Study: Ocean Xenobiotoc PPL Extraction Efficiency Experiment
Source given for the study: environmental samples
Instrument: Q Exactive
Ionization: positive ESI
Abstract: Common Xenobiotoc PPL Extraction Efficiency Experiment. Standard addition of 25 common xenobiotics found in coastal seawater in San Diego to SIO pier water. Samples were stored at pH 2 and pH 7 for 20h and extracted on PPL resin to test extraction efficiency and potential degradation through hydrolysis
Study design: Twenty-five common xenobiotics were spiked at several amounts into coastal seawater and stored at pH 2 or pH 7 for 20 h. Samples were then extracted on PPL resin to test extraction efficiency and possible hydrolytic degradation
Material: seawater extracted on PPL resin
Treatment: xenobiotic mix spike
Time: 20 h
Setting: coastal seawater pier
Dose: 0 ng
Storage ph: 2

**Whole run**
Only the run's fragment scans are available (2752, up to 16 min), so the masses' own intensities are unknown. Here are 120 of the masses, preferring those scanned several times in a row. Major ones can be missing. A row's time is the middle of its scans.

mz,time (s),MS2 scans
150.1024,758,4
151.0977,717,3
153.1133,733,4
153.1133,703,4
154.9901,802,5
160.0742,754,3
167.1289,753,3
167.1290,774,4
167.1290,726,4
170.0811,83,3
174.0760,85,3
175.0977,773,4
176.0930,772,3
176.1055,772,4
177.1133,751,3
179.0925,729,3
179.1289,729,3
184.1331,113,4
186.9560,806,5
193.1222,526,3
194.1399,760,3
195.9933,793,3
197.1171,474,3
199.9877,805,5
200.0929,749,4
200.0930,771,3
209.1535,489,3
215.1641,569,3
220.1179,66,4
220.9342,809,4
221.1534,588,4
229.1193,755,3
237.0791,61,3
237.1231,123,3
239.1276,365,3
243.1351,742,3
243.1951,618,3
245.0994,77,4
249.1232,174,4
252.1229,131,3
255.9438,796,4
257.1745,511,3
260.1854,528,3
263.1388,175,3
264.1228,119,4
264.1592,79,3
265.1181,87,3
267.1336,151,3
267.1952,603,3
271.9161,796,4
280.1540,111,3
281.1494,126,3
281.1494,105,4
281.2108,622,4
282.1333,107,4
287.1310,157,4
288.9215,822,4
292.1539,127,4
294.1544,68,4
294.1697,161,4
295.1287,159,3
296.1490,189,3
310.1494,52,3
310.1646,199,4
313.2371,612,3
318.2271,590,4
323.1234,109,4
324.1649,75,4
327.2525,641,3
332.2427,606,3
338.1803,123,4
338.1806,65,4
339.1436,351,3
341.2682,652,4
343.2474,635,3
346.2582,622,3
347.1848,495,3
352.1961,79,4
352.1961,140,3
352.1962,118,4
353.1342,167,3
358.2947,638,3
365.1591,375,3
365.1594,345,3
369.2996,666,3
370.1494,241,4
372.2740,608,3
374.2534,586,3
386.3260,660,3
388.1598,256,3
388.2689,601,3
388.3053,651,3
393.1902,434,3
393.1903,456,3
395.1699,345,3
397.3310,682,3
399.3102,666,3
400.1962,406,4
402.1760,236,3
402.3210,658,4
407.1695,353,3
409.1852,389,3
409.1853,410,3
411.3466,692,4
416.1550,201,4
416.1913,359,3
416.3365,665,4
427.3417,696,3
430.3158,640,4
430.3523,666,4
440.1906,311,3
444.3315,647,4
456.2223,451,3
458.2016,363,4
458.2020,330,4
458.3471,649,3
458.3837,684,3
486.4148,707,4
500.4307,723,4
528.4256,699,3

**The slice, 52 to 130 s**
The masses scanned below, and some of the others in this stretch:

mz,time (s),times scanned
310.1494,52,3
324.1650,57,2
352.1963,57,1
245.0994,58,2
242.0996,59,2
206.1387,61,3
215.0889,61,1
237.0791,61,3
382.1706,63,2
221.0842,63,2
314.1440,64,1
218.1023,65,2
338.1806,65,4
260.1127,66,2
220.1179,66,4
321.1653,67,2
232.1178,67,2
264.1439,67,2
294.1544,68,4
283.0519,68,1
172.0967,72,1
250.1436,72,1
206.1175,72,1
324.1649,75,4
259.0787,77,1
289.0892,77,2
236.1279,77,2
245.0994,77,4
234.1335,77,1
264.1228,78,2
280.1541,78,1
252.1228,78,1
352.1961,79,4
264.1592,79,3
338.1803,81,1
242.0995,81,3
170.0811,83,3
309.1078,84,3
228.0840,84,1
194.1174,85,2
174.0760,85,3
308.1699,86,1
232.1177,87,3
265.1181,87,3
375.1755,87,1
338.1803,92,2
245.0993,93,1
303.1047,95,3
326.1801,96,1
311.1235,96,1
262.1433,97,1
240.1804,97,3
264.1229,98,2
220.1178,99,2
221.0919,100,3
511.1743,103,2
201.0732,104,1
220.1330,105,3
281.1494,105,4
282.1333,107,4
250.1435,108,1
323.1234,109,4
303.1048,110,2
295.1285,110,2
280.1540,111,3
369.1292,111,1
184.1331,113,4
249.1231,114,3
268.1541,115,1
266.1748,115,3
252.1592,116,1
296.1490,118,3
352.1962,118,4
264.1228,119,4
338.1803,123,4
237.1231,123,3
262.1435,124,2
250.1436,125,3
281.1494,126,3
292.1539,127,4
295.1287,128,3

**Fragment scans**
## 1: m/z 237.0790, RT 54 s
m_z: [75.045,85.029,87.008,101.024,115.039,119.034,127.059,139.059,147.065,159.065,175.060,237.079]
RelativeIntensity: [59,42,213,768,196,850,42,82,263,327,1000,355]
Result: Formula candidates: C9H17O5S+, score 0.86. The first would be C9H16O5S as [M+H]+. Assuming C9H17O5S+: assigned ions: 175.060 C7H11O5+, 159.065 C7H11O4+, 147.065 C6H11O4+, 139.059 C8H11S+, 127.059 C7H11S+, 119.034 C4H7O4+, 115.039 C5H7O3+, 101.024 C4H5O3+, 87.008 C3H3O3+, 85.029 C4H5O2+, 75.045 C3H7O2+. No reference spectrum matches.

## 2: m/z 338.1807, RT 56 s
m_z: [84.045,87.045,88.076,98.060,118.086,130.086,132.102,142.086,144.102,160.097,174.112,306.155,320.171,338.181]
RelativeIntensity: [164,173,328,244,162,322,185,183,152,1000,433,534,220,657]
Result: Likely formula C14H27NO8 ([M+H]+, ion C14H28NO8+). Confidence 0.89.
Assigned peaks: m/z 338.181 C14H28NO8+ (precursor) | m/z 320.171 C14H26NO7+ | m/z 306.155 C13H24NO7+ | m/z 174.112 C8H16NO3+ | m/z 160.097 C7H14NO3+ | m/z 144.102 C7H14NO2+ | m/z 142.086 C7H12NO2+ | m/z 132.102 C6H14NO2+ | m/z 130.086 C6H12NO2+ | m/z 118.086 C5H12NO2+ | m/z 98.060 C5H8NO+ | m/z 88.076 C4H10NO+ | m/z 87.045 C4H7O2+ | m/z 84.045 C4H6NO+

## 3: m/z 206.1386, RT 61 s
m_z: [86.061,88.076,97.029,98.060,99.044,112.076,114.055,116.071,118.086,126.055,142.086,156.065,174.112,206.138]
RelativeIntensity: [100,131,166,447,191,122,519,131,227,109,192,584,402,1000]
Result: Ion formula C9H20NO4+; adduct and structure open. Confidence 0.91.
Assigned peaks: m/z 206.138 C9H20NO4+ (precursor) | m/z 174.112 C8H16NO3+ | m/z 142.086 C7H12NO2+ | m/z 126.055 C6H8NO2+ | m/z 118.086 C5H12NO2+ | m/z 116.071 C5H10NO2+ | m/z 112.076 C6H10NO+ | m/z 99.044 C5H7O2+ | m/z 98.060 C5H8NO+ | m/z 97.029 C5H5O2+ | m/z 88.076 C4H10NO+ | m/z 86.061 C4H8NO+

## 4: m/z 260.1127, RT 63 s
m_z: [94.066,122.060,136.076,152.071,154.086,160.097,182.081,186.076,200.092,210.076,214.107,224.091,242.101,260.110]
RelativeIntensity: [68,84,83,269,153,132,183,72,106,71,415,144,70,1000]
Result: Precursor loses 2 H2O to 224.091, CH2O2 to 214.107, C2H4O2 to 200.092. Fragments with one fitting formula: 160.097 C7H14NO3+, 152.071 C8H10NO2+, 136.076 C8H10NO+, 122.060 C7H8NO+, 94.066 C6H8N+. Commonly read as 136.076 (tyrosine immonium), though other structures fit. Formula: undetermined. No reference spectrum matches.

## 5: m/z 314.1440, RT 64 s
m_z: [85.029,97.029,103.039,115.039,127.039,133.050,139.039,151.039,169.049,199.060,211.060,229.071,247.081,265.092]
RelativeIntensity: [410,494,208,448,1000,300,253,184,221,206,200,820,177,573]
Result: Tentatively COC(=O)C1(OC)CC(O)C(O)C(C(O)C(O)CO)O1 or a related isomer (C11H20O9, [M+NH4]+). Confidence 0.50.
Ranked candidates for C11H20O9 [M+NH4]+: COC(=O)C1(OC)CC(O)C(O)C(C(O)C(O)CO)O1 0.20 | none of these 0.80
Assigned peaks: m/z 265.092 C10H17O8+ | m/z 247.081 C10H15O7+ | m/z 229.071 C10H13O6+ | m/z 211.060 C10H11O5+ | m/z 199.060 C9H11O5+ | m/z 169.049 C8H9O4+ | m/z 151.039 C8H7O3+ | m/z 139.039 C7H7O3+ | m/z 133.050 C5H9O4+ | m/z 127.039 C6H7O3+ | m/z 115.039 C5H7O3+ | m/z 103.039 C4H7O3+ | m/z 97.029 C5H5O2+ | m/z 85.029 C4H5O2+

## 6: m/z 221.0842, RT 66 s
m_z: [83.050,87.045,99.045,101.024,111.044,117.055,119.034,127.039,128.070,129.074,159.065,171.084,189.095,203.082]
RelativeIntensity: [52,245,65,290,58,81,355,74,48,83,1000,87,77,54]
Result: Likely formula C9H17O4S ([M]+, ion C9H17O4S+). Confidence 0.77.
Ranked candidates for C9H17O4S [M]+: COC(=O)CC(=O)OCCC[S+](C)C (in silico) 0.12 | none of these 0.88
Assigned peaks: m/z 159.065 C7H11O4+ | m/z 129.074 C7H13S+ | m/z 127.039 C6H7O3+ | m/z 119.034 C4H7O4+ | m/z 117.055 C5H9O3+ | m/z 111.044 C6H7O2+ | m/z 101.024 C4H5O3+ | m/z 99.045 C5H7O2+ | m/z 87.045 C4H7O2+ | m/z 83.050 C5H7O+

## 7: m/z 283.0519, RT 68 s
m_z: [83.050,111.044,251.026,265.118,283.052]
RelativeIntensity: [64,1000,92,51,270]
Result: Formula candidates: C17H12ClO2+, score 0.56. Assuming C17H12ClO2+: assigned product ions: 251.026 C16H8ClO+, 111.044 C6H7O2+, 83.050 C5H7O+. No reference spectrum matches.

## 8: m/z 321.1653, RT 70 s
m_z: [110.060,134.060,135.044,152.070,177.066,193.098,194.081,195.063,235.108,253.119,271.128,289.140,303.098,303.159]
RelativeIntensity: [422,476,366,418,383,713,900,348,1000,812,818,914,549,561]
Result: Likely formula C13H24N2O7 ([M+H]+, ion C13H25N2O7+). Confidence 0.89.
Assigned peaks: m/z 289.140 C12H21N2O6+ | m/z 253.119 C12H17N2O4+ | m/z 235.108 C12H15N2O3+ | m/z 194.081 C10H12NO3+ | m/z 193.098 C10H13N2O2+ | m/z 152.070 C8H10NO2+ | m/z 135.044 C8H7O2+ | m/z 134.060 C8H8NO+ | m/z 110.060 C6H8NO+

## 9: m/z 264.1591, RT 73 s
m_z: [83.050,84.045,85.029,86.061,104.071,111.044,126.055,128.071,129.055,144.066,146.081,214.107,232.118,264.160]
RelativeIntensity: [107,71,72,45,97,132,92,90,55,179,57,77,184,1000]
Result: Ion formula C15H22NO3+; adduct and structure open. Confidence 1.00.
Assigned peaks: m/z 264.160 C15H22NO3+ (precursor) | m/z 146.081 C6H12NO3+ | m/z 144.066 C6H10NO3+ | m/z 129.055 C6H9O3+ | m/z 128.071 C6H10NO2+ | m/z 126.055 C6H8NO2+ | m/z 111.044 C6H7O2+ | m/z 104.071 C4H10NO2+ | m/z 86.061 C4H8NO+ | m/z 85.029 C4H5O2+ | m/z 84.045 C4H6NO+ | m/z 83.050 C5H7O+

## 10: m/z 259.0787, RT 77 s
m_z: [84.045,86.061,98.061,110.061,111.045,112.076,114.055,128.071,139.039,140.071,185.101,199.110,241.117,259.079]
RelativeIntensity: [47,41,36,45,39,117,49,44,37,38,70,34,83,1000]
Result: Fragments with one fitting formula: 140.071 C7H10NO2+, 128.071 C6H10NO2+, 114.055 C5H8NO2+, 112.076 C6H10NO+, 110.061 C6H8NO+, 98.061 C5H8NO+. Formula: undetermined. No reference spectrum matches.

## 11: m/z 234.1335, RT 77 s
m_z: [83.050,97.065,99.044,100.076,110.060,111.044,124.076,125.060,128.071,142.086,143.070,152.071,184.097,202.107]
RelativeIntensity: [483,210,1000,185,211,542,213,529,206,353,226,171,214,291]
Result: Tentatively N-(4-hydroxy-2,5-dimethoxy-6-methyloxan-3-yl)acetamide, COC1OC(C)C(OC)C(O)C1NC(C)=O or a related isomer (C10H19NO5, [M+H]+). Confidence 0.51.
Assigned peaks: m/z 202.107 C9H16NO4+ | m/z 184.097 C9H14NO3+ | m/z 152.071 C8H10NO2+ | m/z 143.070 C7H11O3+ | m/z 142.086 C7H12NO2+ | m/z 128.071 C6H10NO2+ | m/z 125.060 C7H9O2+ | m/z 124.076 C7H10NO+ | m/z 111.044 C6H7O2+ | m/z 110.060 C6H8NO+ | m/z 100.076 C5H10NO+ | m/z 99.044 C5H7O2+ | m/z 97.065 C6H9O+ | m/z 83.050 C5H7O+

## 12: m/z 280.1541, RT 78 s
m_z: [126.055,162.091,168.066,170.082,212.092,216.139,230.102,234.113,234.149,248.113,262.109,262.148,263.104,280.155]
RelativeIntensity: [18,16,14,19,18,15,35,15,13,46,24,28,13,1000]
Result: Tentative composition C15H22NO4+. Confidence 0.79.
Assigned peaks: m/z 280.155 C15H22NO4+ (precursor) | m/z 234.149 C14H20NO2+ | m/z 234.113 C13H16NO3+ | m/z 216.139 C14H18NO+ | m/z 212.092 C10H14NO4+ | m/z 170.082 C8H12NO3+ | m/z 168.066 C8H10NO3+ | m/z 162.091 C10H12NO+ | m/z 126.055 C6H8NO2+

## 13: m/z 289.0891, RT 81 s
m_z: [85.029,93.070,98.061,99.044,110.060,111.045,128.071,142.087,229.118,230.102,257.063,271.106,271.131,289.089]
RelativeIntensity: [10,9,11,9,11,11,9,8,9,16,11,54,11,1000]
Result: Fragments with one fitting formula: 128.071 C6H10NO2+, 111.045 C6H7O2+, 99.044 C5H7O2+, 93.070 C7H9+, 85.029 C4H5O2+. Formula: undetermined. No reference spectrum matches.

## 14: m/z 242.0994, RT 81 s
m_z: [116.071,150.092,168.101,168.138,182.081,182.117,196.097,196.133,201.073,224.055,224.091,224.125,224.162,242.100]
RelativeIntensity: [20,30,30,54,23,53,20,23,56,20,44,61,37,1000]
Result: Tentative composition C9H17NNaO5+. A better scan would help confirm this.

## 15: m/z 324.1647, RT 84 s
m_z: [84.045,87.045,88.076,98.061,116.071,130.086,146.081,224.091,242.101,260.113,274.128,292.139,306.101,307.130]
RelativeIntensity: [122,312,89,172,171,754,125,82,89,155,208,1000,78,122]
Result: Likely formula C13H25NO8 ([M+H]+, ion C13H26NO8+). Confidence 0.97. Likely class: Organooxygen compounds.
Assigned peaks: m/z 260.113 C11H18NO6+ | m/z 146.081 C6H12NO3+ | m/z 130.086 C6H12NO2+ | m/z 116.071 C5H10NO2+ | m/z 98.061 C5H8NO+ | m/z 88.076 C4H10NO+ | m/z 87.045 C4H7O2+ | m/z 84.045 C4H6NO+

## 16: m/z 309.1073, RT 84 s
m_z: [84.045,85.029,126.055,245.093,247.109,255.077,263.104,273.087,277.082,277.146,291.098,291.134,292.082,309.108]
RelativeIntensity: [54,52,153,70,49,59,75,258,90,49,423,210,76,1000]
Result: Likely formula C14H16N2O6 ([M+H]+, ion C14H17N2O6+). Confidence 0.81.
Assigned peaks: m/z 309.108 C14H17N2O6+ (precursor) | m/z 292.082 C14H14NO6+ | m/z 291.098 C14H15N2O5+ | m/z 277.082 C13H13N2O5+ | m/z 273.087 C14H13N2O4+ | m/z 263.104 C13H15N2O4+ | m/z 255.077 C14H11N2O3+ | m/z 247.109 C13H15N2O3+ | m/z 245.093 C13H13N2O3+ | m/z 126.055 C6H8NO2+ | m/z 85.029 C4H5O2+ | m/z 84.045 C4H6NO+

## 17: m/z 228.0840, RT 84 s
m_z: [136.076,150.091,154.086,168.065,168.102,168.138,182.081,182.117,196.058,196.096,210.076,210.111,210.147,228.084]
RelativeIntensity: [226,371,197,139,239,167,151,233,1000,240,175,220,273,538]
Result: Likely formula C8H15NO5 ([M+Na]+, ion C8H15NNaO5+).

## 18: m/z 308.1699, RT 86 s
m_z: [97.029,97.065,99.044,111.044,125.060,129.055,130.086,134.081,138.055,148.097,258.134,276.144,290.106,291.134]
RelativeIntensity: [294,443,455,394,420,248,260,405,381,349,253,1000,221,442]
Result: Precursor loses CH4O to 276.144. Fragments with one fitting formula: 138.055 C7H8NO2+, 134.081 C5H12NO3+, 130.086 C6H12NO2+, 129.055 C6H9O3+, 125.060 C7H9O2+, 111.044 C6H7O2+, 99.044 C5H7O2+, 97.065 C6H9O+, 97.029 C5H5O2+. Formula: undetermined. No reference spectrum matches.

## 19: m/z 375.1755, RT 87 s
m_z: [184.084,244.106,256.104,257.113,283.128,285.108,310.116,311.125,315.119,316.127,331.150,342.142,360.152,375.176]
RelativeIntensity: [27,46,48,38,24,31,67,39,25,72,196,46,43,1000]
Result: Likely formula C16H26N2O8 ([M+H]+, ion C16H27N2O8+). Confidence 0.87.
Assigned peaks: m/z 375.176 C16H27N2O8+ (precursor) | m/z 342.142 C15H22N2O7+• | m/z 331.150 C14H23N2O7+ | m/z 316.127 C13H20N2O7+• | m/z 315.119 C13H19N2O7+ | m/z 311.125 C14H19N2O6+ | m/z 310.116 C14H18N2O6+• | m/z 285.108 C12H17N2O6+ | m/z 257.113 C11H17N2O5+ | m/z 244.106 C10H16N2O5+• | m/z 184.084 C8H12N2O3+•

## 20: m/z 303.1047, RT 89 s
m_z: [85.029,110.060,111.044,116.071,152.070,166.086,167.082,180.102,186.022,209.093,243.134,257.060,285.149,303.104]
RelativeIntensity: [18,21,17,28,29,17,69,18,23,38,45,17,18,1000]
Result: Fragments with one fitting formula: 167.082 C8H11N2O2+, 116.071 C5H10NO2+, 111.044 C6H7O2+, 110.060 C6H8NO+, 85.029 C4H5O2+. Formula: undetermined. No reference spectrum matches.

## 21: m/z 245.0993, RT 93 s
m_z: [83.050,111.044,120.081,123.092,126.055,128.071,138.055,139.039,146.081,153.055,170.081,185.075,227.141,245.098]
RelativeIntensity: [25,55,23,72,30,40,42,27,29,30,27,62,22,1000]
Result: Fragments with one fitting formula: 170.081 C8H12NO3+, 138.055 C7H8NO2+, 128.071 C6H10NO2+, 123.092 C7H11N2+, 83.050 C5H7O+. Formula: undetermined. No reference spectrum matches.

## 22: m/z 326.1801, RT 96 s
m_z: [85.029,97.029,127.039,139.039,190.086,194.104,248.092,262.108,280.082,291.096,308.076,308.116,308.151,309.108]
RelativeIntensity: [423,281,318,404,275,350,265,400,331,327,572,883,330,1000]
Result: Fragments with one fitting formula: 139.039 C7H7O3+, 127.039 C6H7O3+, 97.029 C5H5O2+, 85.029 C4H5O2+. Formula: undetermined. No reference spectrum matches.

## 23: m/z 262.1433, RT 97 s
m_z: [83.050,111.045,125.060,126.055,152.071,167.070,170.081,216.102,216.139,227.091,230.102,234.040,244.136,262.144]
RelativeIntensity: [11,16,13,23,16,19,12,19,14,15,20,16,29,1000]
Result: Tentative composition C15H20NO3+. Confidence 0.85.
Assigned peaks: m/z 262.144 C15H20NO3+ (precursor) | m/z 216.139 C14H18NO+ | m/z 216.102 C13H14NO2+ | m/z 170.081 C8H12NO3+ | m/z 167.070 C9H11O3+ | m/z 152.071 C8H10NO2+ | m/z 126.055 C6H8NO2+ | m/z 125.060 C7H9O2+ | m/z 111.045 C6H7O2+ | m/z 83.050 C5H7O+

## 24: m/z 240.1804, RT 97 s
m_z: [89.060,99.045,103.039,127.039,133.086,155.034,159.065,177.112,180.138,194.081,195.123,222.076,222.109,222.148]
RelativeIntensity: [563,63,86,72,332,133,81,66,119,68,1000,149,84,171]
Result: Likely formula C10H22O5 ([M+NH4]+, ion C10H26NO5+). Confidence 0.90. Likely class: Organooxygen compounds.
Ranked candidates for C10H22O5 [M+NH4]+: 3,6,9,12-Tetraoxatetradecan-1-ol, CCOCCOCCOCCOCCO 0.43 | none of these 0.57
Assigned peaks: m/z 195.123 C8H19O5+ | m/z 177.112 C8H17O4+ | m/z 103.039 C4H7O3+ | m/z 99.045 C5H7O2+ | m/z 89.060 C4H9O2+

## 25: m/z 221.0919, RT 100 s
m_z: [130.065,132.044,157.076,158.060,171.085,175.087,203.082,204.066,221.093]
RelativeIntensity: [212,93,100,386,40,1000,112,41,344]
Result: [M+H]+ of C11H12N2O3; best candidate, uncertain: Oxindolylalanine, NC(CC1C(=O)Nc2ccccc21)C(=O)O. Confidence 0.64. Likely class: Indoles and derivatives.
Ranked candidates for C11H12N2O3 [M+H]+: Oxindolylalanine, NC(CC1C(=O)Nc2ccccc21)C(=O)O 0.64 | O=C(O)C1CC2c3ccccc3NOC2N1 0.04 | 2-(3-amino-2-oxo-3,4-dihydro-1H-quinolin-4-yl)acetic acid, NC1C(=O)Nc2ccccc2C1CC(=O)O 0.04 | O=C(O)C1CC2(O)c3ccccc3NC2N1 0.03 | none of these 0.25
Assigned peaks: m/z 221.093 C11H13N2O3+ (precursor) | m/z 204.066 C11H10NO3+ | m/z 203.082 C11H11N2O2+ | m/z 175.087 C10H11N2O+ | m/z 158.060 C10H8NO+ | m/z 157.076 C10H9N2+ | m/z 132.044 C8H6NO+ | m/z 130.065 C9H8N+

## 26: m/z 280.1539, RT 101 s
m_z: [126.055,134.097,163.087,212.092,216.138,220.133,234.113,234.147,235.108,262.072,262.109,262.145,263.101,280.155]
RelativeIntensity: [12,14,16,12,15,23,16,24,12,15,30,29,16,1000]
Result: Tentative composition C15H22NO4+. Confidence 0.81.
Assigned peaks: m/z 280.155 C15H22NO4+ (precursor) | m/z 262.145 C15H20NO3+ | m/z 234.113 C13H16NO3+ | m/z 220.133 C13H18NO2+ | m/z 216.138 C14H18NO+ | m/z 212.092 C10H14NO4+ | m/z 134.097 C9H12N+ | m/z 126.055 C6H8NO2+

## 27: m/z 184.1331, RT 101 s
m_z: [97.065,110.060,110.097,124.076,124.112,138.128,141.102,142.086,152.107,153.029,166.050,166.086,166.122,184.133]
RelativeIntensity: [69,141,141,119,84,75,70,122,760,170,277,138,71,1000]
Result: Likely formula C10H17NO2 ([M+H]+, ion C10H18NO2+). Confidence 0.85.
Assigned peaks: m/z 184.133 C10H18NO2+ (precursor) | m/z 166.122 C10H16NO+ | m/z 152.107 C9H14NO+ | m/z 142.086 C7H12NO2+ | m/z 138.128 C9H16N+ | m/z 124.112 C8H14N+ | m/z 124.076 C7H10NO+ | m/z 110.097 C7H12N+ | m/z 110.060 C6H8NO+ | m/z 97.065 C6H9O+

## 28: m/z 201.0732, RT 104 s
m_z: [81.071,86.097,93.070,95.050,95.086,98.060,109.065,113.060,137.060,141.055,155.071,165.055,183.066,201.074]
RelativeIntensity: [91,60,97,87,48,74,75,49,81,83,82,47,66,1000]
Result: Fragments with one fitting formula: 98.060 C5H8NO+. Formula: undetermined. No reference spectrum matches.

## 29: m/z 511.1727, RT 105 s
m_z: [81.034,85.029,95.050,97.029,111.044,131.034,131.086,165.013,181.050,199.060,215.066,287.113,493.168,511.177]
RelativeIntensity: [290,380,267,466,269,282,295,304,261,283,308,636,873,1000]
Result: Fragments with one fitting formula: 131.086 C10H11+, 111.044 C6H7O2+, 97.029 C5H5O2+, 95.050 C6H7O+, 85.029 C4H5O2+, 81.034 C5H5O+. Formula: undetermined. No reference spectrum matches.

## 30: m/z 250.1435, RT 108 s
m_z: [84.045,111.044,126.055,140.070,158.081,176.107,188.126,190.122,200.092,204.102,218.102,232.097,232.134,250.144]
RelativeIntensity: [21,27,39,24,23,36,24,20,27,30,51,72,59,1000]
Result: Ion formula C14H20NO3+; adduct and structure open. Confidence 0.99.
Assigned peaks: m/z 250.144 C14H20NO3+ (precursor) | m/z 232.134 C14H18NO2+ | m/z 204.102 C12H14NO2+ | m/z 190.122 C12H16NO+ | m/z 176.107 C11H14NO+ | m/z 158.081 C7H12NO3+ | m/z 140.070 C7H10NO2+ | m/z 126.055 C6H8NO2+ | m/z 111.044 C6H7O2+ | m/z 84.045 C4H6NO+

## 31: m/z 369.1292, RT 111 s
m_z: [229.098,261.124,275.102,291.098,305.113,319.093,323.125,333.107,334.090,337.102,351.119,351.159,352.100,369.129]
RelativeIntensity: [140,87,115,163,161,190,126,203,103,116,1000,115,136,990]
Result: Likely formula C16H20N2O8 ([M+H]+, ion C16H21N2O8+). Confidence 0.82.
Assigned peaks: m/z 369.129 C16H21N2O8+ (precursor) | m/z 351.119 C16H19N2O7+ | m/z 323.125 C15H19N2O6+ | m/z 319.093 C15H15N2O6+ | m/z 291.098 C14H15N2O5+ | m/z 261.124 C14H17N2O3+ | m/z 229.098 C13H13N2O2+

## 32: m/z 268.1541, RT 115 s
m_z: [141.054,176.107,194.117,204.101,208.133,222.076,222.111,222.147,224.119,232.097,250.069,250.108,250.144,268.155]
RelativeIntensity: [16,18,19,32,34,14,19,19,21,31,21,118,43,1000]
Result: Ion formula C14H22NO4+; adduct and structure open.

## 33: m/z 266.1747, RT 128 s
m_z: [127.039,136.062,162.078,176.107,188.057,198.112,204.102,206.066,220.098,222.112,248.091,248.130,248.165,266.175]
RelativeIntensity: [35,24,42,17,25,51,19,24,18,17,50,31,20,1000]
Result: Tentative composition C15H24NO3+.

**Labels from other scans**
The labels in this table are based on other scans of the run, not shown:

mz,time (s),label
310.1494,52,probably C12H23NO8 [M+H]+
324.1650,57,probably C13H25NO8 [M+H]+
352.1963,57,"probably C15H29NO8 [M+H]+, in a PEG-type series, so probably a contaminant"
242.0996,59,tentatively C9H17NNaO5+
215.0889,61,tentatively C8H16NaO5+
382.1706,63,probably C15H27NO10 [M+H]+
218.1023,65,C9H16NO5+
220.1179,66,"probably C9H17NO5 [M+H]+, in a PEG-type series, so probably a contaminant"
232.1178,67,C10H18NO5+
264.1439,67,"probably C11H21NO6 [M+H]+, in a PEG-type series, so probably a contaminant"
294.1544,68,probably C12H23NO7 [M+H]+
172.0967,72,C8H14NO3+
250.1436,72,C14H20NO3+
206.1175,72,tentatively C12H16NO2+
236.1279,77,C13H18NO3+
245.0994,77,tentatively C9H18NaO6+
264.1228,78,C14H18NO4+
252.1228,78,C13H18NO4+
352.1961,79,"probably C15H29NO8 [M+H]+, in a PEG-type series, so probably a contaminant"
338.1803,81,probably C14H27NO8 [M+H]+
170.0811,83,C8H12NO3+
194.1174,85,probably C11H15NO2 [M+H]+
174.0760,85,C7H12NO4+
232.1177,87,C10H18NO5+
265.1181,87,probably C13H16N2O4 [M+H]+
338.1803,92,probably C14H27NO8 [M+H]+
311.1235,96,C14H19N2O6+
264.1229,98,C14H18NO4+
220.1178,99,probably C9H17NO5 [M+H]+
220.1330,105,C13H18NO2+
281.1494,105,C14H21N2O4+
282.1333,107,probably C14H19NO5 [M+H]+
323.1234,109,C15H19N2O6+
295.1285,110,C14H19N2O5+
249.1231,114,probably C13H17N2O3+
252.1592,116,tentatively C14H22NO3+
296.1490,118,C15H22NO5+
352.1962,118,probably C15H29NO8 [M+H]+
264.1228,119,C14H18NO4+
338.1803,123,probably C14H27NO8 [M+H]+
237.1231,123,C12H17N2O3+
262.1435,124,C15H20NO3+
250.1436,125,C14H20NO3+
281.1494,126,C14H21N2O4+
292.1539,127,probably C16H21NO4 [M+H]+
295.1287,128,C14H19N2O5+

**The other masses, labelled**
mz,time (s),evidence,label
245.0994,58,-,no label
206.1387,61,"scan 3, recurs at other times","C9H20NO4+ (perhaps background, or a peak's tail)"
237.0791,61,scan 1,no label
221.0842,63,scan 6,probably C9H17O4S [M]+
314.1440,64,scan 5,"tentatively COC(=O)C1(OC)CC(O)C(O)C(C(O)C(O)CO)O1 or an isomer, C11H20O9 [M+NH4]+"
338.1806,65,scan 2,probably C14H27NO8 [M+H]+
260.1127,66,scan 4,no label
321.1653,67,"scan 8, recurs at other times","probably C13H24N2O7 [M+H]+ (perhaps background, or a peak's tail)"
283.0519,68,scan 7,no label
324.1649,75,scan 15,probably C13H25NO8 [M+H]+
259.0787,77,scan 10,no label
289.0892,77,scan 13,no label
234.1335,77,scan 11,"tentatively N-(4-hydroxy-2,5-dimethoxy-6-methyloxan-3-yl)acetamide or an isomer, C10H19NO5 [M+H]+"
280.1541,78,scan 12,tentatively C15H22NO4+
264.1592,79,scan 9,C15H22NO3+
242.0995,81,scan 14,tentatively C9H17NNaO5+
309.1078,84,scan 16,probably C14H16N2O6 [M+H]+
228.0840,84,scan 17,probably C8H15NO5 [M+Na]+
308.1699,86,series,"likely a PEG-type polymer or detergent, one of a series with steps of C2H4O"
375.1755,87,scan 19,probably C16H26N2O8 [M+H]+
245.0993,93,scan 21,no label
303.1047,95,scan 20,no label
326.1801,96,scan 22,no label
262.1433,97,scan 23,tentatively C15H20NO3+
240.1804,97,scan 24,probably C10H22O5 [M+NH4]+
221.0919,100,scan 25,"tentatively Oxindolylalanine, C11H12N2O3 [M+H]+"
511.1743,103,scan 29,no label
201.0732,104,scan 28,no label
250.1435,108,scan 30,C14H20NO3+
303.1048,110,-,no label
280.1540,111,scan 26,tentatively C15H22NO4+
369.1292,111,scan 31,probably C16H20N2O8 [M+H]+
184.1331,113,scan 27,probably C10H17NO2 [M+H]+
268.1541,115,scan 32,probably C14H22NO4+
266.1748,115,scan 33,tentatively C15H24NO3+